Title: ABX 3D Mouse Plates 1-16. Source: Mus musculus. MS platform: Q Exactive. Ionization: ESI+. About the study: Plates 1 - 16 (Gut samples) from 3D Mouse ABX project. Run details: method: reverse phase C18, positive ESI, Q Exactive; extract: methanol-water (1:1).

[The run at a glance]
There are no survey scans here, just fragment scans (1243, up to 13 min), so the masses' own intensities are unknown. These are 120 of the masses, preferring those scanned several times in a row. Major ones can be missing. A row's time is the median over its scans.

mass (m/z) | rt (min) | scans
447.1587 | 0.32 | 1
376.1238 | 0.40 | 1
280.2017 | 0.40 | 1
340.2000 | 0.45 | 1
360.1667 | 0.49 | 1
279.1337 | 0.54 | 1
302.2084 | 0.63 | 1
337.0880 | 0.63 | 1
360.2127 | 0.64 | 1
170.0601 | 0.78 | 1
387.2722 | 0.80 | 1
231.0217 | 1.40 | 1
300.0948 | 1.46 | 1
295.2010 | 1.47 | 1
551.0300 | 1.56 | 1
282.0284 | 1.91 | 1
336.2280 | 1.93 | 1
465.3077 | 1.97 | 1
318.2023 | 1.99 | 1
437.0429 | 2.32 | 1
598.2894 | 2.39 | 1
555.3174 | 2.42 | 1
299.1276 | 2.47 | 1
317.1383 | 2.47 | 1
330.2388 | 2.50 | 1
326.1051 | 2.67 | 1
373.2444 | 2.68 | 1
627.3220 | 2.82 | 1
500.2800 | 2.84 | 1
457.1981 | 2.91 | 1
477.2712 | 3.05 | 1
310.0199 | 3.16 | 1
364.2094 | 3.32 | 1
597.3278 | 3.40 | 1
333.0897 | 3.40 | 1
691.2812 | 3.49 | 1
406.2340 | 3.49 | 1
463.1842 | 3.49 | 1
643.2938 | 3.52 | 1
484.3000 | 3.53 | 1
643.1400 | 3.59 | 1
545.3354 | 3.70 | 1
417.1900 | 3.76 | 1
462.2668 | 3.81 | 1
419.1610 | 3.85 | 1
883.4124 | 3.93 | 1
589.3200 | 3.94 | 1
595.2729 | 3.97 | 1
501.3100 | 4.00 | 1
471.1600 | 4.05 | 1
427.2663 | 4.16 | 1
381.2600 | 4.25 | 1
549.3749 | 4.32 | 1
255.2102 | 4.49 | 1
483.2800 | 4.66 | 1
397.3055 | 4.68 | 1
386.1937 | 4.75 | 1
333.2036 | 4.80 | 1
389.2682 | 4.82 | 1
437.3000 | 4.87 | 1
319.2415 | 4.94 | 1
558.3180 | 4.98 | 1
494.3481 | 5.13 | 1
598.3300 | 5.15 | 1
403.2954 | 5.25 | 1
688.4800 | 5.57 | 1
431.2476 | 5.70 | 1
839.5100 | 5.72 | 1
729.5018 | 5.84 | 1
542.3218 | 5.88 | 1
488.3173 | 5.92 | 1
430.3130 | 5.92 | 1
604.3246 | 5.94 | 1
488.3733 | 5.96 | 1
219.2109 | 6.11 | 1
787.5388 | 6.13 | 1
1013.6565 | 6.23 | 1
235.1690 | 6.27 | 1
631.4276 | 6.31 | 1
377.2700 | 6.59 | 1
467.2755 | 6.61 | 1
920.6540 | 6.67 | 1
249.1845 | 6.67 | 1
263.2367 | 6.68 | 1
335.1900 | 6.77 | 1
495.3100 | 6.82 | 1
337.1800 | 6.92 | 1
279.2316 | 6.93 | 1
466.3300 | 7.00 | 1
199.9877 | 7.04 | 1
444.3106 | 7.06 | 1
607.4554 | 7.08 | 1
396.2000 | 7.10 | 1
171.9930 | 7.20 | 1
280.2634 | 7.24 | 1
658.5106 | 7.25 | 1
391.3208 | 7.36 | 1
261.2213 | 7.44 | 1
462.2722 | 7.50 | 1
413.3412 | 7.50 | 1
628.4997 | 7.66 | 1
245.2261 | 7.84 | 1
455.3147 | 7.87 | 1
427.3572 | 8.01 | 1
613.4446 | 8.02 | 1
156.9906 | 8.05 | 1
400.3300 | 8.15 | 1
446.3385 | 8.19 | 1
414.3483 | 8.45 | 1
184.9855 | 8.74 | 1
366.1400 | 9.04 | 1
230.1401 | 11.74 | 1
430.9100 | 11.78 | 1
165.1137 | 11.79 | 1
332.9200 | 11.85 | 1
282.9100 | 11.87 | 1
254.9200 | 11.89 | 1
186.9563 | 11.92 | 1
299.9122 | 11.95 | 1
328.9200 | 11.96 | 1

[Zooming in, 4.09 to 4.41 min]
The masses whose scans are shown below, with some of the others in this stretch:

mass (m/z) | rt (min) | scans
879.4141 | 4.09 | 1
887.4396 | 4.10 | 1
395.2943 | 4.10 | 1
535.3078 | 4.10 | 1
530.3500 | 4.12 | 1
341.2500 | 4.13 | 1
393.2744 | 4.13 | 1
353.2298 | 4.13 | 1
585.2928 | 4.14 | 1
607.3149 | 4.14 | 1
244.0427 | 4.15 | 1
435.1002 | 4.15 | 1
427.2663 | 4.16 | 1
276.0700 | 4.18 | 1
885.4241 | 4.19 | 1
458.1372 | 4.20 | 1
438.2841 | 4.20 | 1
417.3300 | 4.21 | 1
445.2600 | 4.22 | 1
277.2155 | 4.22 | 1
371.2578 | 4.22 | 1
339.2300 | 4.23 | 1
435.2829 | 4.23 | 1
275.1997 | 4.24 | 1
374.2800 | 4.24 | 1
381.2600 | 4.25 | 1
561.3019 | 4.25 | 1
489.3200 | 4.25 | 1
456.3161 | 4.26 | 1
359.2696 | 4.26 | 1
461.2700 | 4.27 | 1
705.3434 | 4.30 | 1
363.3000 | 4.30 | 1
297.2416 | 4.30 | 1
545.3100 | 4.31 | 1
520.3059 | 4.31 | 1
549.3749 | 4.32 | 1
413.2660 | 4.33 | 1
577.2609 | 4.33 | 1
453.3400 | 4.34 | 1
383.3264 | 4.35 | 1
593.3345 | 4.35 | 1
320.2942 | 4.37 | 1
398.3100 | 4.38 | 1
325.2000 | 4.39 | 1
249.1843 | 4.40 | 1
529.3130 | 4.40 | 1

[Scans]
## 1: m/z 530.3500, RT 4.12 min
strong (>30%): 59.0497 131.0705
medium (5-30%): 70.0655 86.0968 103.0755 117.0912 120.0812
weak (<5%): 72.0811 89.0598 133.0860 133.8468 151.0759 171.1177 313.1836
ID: Candidate ion formulas, none certain: C28H52NO6S+ 0.81; C31H48NO6+ 0.08. If right, neutral C28H51NO6S, [M+H]+. Assuming C28H52NO6S+: fragments: 131.0705 C6H11O3+, 120.0812 C8H10N+, 117.0912 C6H13O2+, 103.0755 C5H11O2+, 86.0968 C5H12N+, 72.0811 C4H10N+, 70.0655 C4H8N+, 59.0497 C3H7O+.

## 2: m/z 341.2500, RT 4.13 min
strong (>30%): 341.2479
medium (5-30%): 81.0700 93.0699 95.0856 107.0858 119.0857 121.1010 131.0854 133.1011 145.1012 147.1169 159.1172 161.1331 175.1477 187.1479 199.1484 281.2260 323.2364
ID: Small ions: 161.1331 C12H17+, 133.1011 C10H13+, 131.0854 C10H11+, 121.1010 C9H13+, 119.0857 C9H11+, 107.0858 C8H11+, 95.0856 C7H11+, 93.0699 C7H9+, 81.0700 C6H9+.

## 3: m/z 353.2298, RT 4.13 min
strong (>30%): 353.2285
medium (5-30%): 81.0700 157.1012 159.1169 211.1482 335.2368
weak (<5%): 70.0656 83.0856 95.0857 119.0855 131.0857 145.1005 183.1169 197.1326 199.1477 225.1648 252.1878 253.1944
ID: Small ions: 159.1169 C12H15+, 157.1012 C12H13+, 145.1005 C11H13+, 131.0857 C10H11+, 119.0855 C9H11+, 95.0857 C7H11+, 83.0856 C6H11+, 81.0700 C6H9+, 70.0656 C4H8N+. Commonly read as 70.0656 (proline immonium), though other structures fit.

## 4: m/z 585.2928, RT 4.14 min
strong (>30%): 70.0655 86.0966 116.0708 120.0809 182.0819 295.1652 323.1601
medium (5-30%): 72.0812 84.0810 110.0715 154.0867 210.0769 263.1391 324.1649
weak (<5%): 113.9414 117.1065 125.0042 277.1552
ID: C30H41N4O8+; most likely C30H40N4O8 as [M+H]+. No structure assigned. Estimated probability 0.76.
Peaks:
  70.0655: C4H8N+
  72.0812: C4H10N+
  84.0810: C5H10N+
  86.0966: C5H12N+
  110.0715: C5H8N3+
  116.0708: C5H10NO2+
  120.0809: C8H10N+
  154.0867: C8H12NO2+
  182.0819: C9H12NO3+
  210.0769: C10H12NO4+
  263.1391: C14H19N2O3+
  277.1552: C15H21N2O3+
  295.1652: C15H23N2O4+
  323.1601: C16H23N2O5+

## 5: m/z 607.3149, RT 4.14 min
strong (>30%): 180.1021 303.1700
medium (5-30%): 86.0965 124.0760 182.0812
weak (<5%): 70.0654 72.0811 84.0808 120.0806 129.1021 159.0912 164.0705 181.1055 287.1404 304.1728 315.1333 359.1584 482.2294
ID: Tentative composition C33H43N4O7+. Estimated probability 0.89. Class: Tetrapyrroles and derivatives.
Peaks:
  70.0654: C4H8N+
  72.0811: C4H10N+
  86.0965: C5H12N+
  120.0806: C8H10N+
  124.0760: C7H10NO+
  164.0705: C9H10NO2+
  180.1021: C10H14NO2+
  182.0812: C9H12NO3+
  303.1700: C17H23N2O3+

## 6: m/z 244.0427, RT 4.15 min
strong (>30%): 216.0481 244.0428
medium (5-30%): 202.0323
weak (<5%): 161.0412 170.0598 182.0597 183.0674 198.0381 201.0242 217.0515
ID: C13H10NO2S+; most likely C13H9NO2S as [M+H]+. No structure assigned. Estimated probability 0.72.
Peaks:
  202.0323: C11H8NOS+
  216.0481: C12H10NOS+
  244.0428: C13H10NO2S+ (precursor)

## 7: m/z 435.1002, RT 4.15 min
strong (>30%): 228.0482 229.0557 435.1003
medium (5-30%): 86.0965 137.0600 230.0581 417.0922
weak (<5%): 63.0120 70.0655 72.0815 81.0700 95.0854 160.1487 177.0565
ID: Small ions: 86.0965 C5H12N+. Candidate ion formulas, none certain: C15H23N4O7S2+ 0.08.

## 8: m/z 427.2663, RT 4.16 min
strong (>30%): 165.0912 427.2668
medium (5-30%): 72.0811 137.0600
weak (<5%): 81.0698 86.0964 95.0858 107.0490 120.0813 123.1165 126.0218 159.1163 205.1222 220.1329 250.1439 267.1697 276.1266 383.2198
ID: Small ions: 123.1165 C9H15+, 72.0811 C4H10N+.

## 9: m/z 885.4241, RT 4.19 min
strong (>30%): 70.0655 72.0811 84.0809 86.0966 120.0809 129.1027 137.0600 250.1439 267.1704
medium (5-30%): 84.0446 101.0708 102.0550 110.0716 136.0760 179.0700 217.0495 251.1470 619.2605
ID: Small ions: 136.0760 C8H10NO+, 129.1027 C6H13N2O+, 120.0809 C8H10N+, 102.0550 C4H8NO2+, 101.0708 C4H9N2O+, 86.0966 C5H12N+, 84.0809 C5H10N+, 84.0446 C4H6NO+, 72.0811 C4H10N+, 70.0655 C4H8N+. Commonly read as 120.0809 (phenylalanine immonium), 86.0966 (leucine or isoleucine immonium), 84.0809 (lysine or pipecolate immonium), though other structures fit.

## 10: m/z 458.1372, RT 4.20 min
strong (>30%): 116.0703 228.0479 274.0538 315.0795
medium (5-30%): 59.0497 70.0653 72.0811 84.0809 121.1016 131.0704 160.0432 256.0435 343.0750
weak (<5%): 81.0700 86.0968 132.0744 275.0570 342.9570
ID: Small ions: 131.0704 C6H11O3+, 121.1016 C9H13+, 116.0703 C5H10NO2+, 84.0809 C5H10N+, 72.0811 C4H10N+, 70.0653 C4H8N+, 59.0497 C3H7O+. Commonly read as 84.0809 (lysine or pipecolate immonium), though other structures fit. Candidate ion formulas, none certain: C22H24N3O6S+ 0.37.

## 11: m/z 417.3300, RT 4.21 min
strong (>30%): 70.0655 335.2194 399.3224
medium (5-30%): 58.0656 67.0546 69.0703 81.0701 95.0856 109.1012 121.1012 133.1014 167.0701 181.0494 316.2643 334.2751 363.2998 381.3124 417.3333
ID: Small ions: 133.1014 C10H13+, 121.1012 C9H13+, 109.1012 C8H13+, 95.0856 C7H11+, 81.0701 C6H9+, 70.0655 C4H8N+, 69.0703 C5H9+, 67.0546 C5H7+, 58.0656 C3H8N+. Commonly read as 70.0655 (proline immonium), though other structures fit.

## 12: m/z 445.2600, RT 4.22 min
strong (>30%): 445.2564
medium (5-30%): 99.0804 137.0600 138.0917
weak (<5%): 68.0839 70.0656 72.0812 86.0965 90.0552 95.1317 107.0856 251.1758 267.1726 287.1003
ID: Candidate ion formulas, none certain: C27H33N4O2+ 0.57. If right, neutral C27H32N4O2, [M+H]+. Assuming C27H33N4O2+: fragments: 251.1758 C14H23N2O2+, 138.0917 C8H12NO+, 137.0600 C8H9O2+, 107.0856 C8H11+, 99.0804 C6H11O+, 90.0552 C3H8NO2+, 86.0965 C5H12N+, 72.0812 C4H10N+, 70.0656 C4H8N+.

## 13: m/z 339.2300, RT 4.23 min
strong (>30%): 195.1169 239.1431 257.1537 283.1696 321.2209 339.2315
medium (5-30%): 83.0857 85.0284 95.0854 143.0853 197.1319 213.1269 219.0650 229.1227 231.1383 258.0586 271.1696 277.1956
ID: Tentative composition C23H31O2+. Estimated probability 0.81.
Peaks:
  83.0857: C6H11+
  85.0284: C4H5O2+
  95.0854: C7H11+
  143.0853: C11H11+
  195.1169: C15H15+
  197.1319: C15H17+
  213.1269: C15H17O+
  229.1227: C15H17O2+
  231.1383: C15H19O2+
  239.1431: C17H19O+
  257.1537: C17H21O2+
  271.1696: C18H23O2+
  277.1956: C21H25+
  283.1696: C19H23O2+
  321.2209: C23H29O+
  339.2315: C23H31O2+ (precursor)

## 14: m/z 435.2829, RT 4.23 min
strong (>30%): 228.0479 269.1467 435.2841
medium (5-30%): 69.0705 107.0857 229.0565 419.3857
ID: Small ions: 107.0857 C8H11+, 69.0705 C5H9+.

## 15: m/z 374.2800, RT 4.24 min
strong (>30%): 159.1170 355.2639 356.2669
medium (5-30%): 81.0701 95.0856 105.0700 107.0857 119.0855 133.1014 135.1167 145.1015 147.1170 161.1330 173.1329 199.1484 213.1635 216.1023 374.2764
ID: Small ions: 173.1329 C13H17+, 161.1330 C12H17+, 159.1170 C12H15+, 147.1170 C11H15+, 145.1015 C11H13+, 135.1167 C10H15+, 133.1014 C10H13+, 119.0855 C9H11+, 107.0857 C8H11+, 105.0700 C8H9+, 95.0856 C7H11+, 81.0701 C6H9+.

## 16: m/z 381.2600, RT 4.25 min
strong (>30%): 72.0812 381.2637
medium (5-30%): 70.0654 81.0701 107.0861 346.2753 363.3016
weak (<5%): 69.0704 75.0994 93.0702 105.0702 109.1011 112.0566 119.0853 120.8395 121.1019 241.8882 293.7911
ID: Small ions: 121.1019 C9H13+, 119.0853 C9H11+, 109.1011 C8H13+, 107.0861 C8H11+, 105.0702 C8H9+, 93.0702 C7H9+, 81.0701 C6H9+, 72.0812 C4H10N+, 70.0654 C4H8N+, 69.0704 C5H9+. Commonly read as 70.0654 (proline immonium), though other structures fit.

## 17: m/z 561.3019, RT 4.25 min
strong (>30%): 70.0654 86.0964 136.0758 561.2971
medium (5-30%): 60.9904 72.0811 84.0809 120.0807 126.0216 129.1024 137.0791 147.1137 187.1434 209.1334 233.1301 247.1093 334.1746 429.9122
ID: Small ions: 136.0758 C8H10NO+, 129.1024 C6H13N2O+, 120.0807 C8H10N+, 86.0964 C5H12N+, 84.0809 C5H10N+, 72.0811 C4H10N+, 70.0654 C4H8N+. Commonly read as 136.0758 (tyrosine immonium), 86.0964 (leucine or isoleucine immonium), 84.0809 (lysine or pipecolate immonium), though other structures fit.

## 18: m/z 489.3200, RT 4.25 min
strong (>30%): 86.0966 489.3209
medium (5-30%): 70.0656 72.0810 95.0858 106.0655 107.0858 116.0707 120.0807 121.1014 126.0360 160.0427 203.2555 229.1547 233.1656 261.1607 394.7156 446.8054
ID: Small ions: 121.1014 C9H13+, 120.0807 C8H10N+, 116.0707 C5H10NO2+, 107.0858 C8H11+, 106.0655 C7H8N+, 95.0858 C7H11+, 86.0966 C5H12N+, 72.0810 C4H10N+, 70.0656 C4H8N+. Commonly read as 120.0807 (phenylalanine immonium), 86.0966 (leucine or isoleucine immonium), 70.0656 (proline immonium), though other structures fit.

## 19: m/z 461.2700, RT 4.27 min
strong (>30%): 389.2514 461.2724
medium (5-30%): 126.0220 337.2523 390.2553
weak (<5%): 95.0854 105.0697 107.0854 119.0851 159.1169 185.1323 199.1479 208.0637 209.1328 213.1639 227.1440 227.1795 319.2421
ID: C21H42NaO9+; most likely C21H42O9 as [M+Na]+. No structure assigned. A better scan would help confirm this. Estimated probability 0.78.
Peaks:
  209.1328: C16H17+
  389.2514: C18H38NaO7+
  461.2724: C21H42NaO9+ (precursor)
Candidates for C21H42O9 [M+Na]+, with the chance of each:
  CCCCCCOCCOCCOCCOCCOCCOCCOCCC(=O)O (0.28)
  CC(O)COC(C)COC(C)COC(C)COC(C)COC(C)COCCC(=O)O (0.12)
  other (0.60)

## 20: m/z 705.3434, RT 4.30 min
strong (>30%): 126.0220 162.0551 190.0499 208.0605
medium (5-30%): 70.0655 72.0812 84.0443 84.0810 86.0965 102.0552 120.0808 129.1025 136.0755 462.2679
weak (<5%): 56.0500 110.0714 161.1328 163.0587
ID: Small ions: 129.1025 C6H13N2O+, 120.0808 C8H10N+, 102.0552 C4H8NO2+, 86.0965 C5H12N+, 84.0810 C5H10N+, 84.0443 C4H6NO+, 72.0812 C4H10N+, 70.0655 C4H8N+. Commonly read as 86.0965 (leucine or isoleucine immonium), 70.0655 (proline immonium), though other structures fit. Candidate ion formulas, none certain: C32H53N2O15+ 0.23.

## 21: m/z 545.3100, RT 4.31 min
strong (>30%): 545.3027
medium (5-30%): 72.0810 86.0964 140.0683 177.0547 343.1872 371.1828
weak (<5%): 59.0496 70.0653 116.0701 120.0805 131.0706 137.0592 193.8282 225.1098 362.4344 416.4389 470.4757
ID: Small ions: 131.0706 C6H11O3+, 120.0805 C8H10N+, 116.0701 C5H10NO2+, 86.0964 C5H12N+, 72.0810 C4H10N+, 70.0653 C4H8N+, 59.0496 C3H7O+. Commonly read as 120.0805 (phenylalanine immonium), 86.0964 (leucine or isoleucine immonium), 70.0653 (proline immonium), though other structures fit.

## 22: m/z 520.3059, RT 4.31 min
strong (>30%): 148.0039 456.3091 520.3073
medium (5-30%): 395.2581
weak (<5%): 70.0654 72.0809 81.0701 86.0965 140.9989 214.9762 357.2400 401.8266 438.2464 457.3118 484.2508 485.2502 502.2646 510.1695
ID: C27H47NNaO5S+; most likely C27H47NO5S as [M+Na]+. No structure assigned. Estimated probability 0.79.
Peaks:
  70.0654: C4H8N+
  72.0809: C4H10N+
  81.0701: C6H9+
  86.0965: C5H12N+
  357.2400: C21H34NaO3+
  395.2581: C21H40NaO3S+
  456.3091: C26H43NNaO4+
  520.3073: C27H47NNaO5S+ (precursor)
Candidates for C27H47NO5S [M+Na]+, with the chance of each:
  CC1CCC2(C)C(C1)CC(O)C1C2CCC2(C)C(C(C)CCC(=O)NCCS(=O)(=O)O)CCC12 (0.08)
  CC(CCC(=O)NCCS(=O)(=O)O)C1CCC2C1(C)CCC1C3(C)CCCCC3CC(O)C12C (0.07)
  COC1CCC2(C)C(CCC3C2CCC2(C)C(C(C)CCC(=O)NCCS(=O)(=O)O)CCC32)C1 (in silico) (0.07)
  CC(CCCC(=O)NCCS(=O)(=O)O)C1CCC2C3CCC4CC(O)CCC4(C)C3CCC12C (in silico) (0.04)
  CC(CC(C)C1CCC2C3CCC4CC(O)CCC4(C)C3CCC12C)C(=O)NCCS(=O)(=O)O (0.04)
  other (0.70)

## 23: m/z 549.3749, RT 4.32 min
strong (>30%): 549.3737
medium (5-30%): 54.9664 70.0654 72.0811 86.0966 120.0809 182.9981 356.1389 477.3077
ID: Small ions: 120.0809 C8H10N+, 86.0966 C5H12N+, 72.0811 C4H10N+, 70.0654 C4H8N+. Commonly read as 120.0809 (phenylalanine immonium), 86.0966 (leucine or isoleucine immonium), 70.0654 (proline immonium), though other structures fit. Candidate ion formulas, none certain: C27H53N2O9+ 0.37.

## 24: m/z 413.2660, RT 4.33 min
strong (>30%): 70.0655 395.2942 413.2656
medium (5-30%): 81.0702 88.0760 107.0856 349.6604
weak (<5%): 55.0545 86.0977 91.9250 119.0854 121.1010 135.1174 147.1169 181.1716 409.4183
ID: Small ions: 147.1169 C11H15+, 135.1174 C10H15+, 121.1010 C9H13+, 119.0854 C9H11+, 107.0856 C8H11+, 88.0760 C4H10NO+, 81.0702 C6H9+, 70.0655 C4H8N+, 55.0545 C4H7+. Commonly read as 70.0655 (proline immonium), though other structures fit.

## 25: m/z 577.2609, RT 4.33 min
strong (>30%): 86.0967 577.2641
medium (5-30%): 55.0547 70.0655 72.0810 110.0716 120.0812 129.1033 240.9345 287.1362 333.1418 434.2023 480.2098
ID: Small ions: 120.0812 C8H10N+, 86.0967 C5H12N+, 72.0810 C4H10N+, 70.0655 C4H8N+, 55.0547 C4H7+. Commonly read as 120.0812 (phenylalanine immonium), 86.0967 (leucine or isoleucine immonium), 70.0655 (proline immonium), though other structures fit.

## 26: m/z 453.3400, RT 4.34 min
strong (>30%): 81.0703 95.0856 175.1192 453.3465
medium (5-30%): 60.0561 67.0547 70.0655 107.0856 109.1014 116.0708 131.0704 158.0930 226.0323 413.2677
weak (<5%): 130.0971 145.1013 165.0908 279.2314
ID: Small ions: 131.0704 C6H11O3+, 116.0708 C5H10NO2+, 109.1014 C8H13+, 107.0856 C8H11+, 95.0856 C7H11+, 81.0703 C6H9+, 70.0655 C4H8N+, 67.0547 C5H7+.

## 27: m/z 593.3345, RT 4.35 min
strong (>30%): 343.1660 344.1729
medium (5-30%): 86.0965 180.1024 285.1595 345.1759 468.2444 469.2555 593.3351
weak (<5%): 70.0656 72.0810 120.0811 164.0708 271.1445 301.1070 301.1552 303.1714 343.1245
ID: C33H45N4O6+; most likely C33H44N4O6 as [M+H]+. No structure assigned. Estimated probability 0.74. Class: Tetrapyrroles and derivatives.
Peaks:
  86.0965: C5H12N+
  180.1024: C10H14NO2+
  285.1595: C17H21N2O2+
  303.1714: C17H23N2O3+
  343.1660: C19H23N2O4+
  344.1729: C19H24N2O4+•
  593.3351: C33H45N4O6+ (precursor)
Candidates for C33H44N4O6 [M+H]+, with the chance of each:
  CCC1=C(C)C(Cc2[nH]c(C=C3N=C(CC4NC(=O)C(C)C4CC)C(C)=C3CCC(=O)O)c(CCC(=O)O)c2C)NC1=O (in silico) (0.16)
  other (0.84)

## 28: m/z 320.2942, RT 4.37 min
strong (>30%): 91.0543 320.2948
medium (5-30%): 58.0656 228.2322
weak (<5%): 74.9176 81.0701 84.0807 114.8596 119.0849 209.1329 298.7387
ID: C21H38NO+; most likely C21H38NO as [M]+. No structure assigned. Estimated probability 0.92. Class: Benzene and substituted derivatives.
Peaks:
  58.0656: C3H8N+
  81.0701: C6H9+
  84.0807: C5H10N+
  91.0543: C7H7+
  119.0849: C9H11+
  228.2322: C14H30NO+
  320.2948: C21H38NO+ (precursor)

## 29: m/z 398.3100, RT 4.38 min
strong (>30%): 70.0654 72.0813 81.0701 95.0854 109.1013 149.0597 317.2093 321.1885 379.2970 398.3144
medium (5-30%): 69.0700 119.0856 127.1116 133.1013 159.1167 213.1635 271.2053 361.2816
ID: Small ions: 159.1167 C12H15+, 133.1013 C10H13+, 119.0856 C9H11+, 109.1013 C8H13+, 95.0854 C7H11+, 81.0701 C6H9+, 72.0813 C4H10N+, 70.0654 C4H8N+, 69.0700 C5H9+. Commonly read as 70.0654 (proline immonium), though other structures fit.

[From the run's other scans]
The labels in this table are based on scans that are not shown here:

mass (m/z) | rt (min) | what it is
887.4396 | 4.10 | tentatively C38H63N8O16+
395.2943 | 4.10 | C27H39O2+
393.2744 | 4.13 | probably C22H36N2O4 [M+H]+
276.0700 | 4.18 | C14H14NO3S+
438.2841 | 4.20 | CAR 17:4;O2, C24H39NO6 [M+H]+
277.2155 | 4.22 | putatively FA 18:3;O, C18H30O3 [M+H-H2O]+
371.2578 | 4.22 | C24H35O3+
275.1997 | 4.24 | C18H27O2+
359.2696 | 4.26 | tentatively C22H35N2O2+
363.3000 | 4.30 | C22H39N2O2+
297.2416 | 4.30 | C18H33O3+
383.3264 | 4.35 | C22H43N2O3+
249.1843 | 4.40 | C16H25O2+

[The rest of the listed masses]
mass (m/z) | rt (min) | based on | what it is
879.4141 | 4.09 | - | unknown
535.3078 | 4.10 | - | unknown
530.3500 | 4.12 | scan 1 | unknown
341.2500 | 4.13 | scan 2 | unknown
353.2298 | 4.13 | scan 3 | unknown
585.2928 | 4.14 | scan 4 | probably C30H40N4O8 [M+H]+
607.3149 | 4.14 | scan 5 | tentatively C33H43N4O7+
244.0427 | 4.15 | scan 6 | probably C13H9NO2S [M+H]+
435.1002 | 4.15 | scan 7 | unknown
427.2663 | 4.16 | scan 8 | unknown
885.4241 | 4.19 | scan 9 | unknown
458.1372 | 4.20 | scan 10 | unknown
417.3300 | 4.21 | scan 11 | unknown
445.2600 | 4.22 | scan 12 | unknown
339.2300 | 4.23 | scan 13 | tentatively C23H31O2+
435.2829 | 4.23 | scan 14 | unknown
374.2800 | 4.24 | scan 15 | unknown
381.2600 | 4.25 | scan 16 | unknown
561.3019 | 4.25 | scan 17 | unknown
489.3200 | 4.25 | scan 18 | unknown
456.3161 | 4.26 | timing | probably [M+NH4]+ of the molecule that gives 461.2700 (C21H42O9)
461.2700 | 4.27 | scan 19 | probably C21H42O9 [M+Na]+
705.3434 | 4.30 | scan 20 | unknown
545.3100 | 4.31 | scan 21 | unknown
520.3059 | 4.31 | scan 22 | probably C27H47NO5S [M+Na]+
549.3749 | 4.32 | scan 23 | unknown
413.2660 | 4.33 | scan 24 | unknown
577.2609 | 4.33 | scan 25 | unknown
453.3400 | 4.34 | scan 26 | unknown
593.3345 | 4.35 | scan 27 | probably C33H44N4O6 [M+H]+
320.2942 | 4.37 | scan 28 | probably C21H38NO [M]+
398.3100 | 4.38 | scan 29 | unknown
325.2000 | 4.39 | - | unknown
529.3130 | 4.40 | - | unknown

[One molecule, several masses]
- At 4.27 min, 2 masses probably come from one molecule, C21H42O9: 461.2700 [M+Na]+ and 456.3161 [M+NH4]+.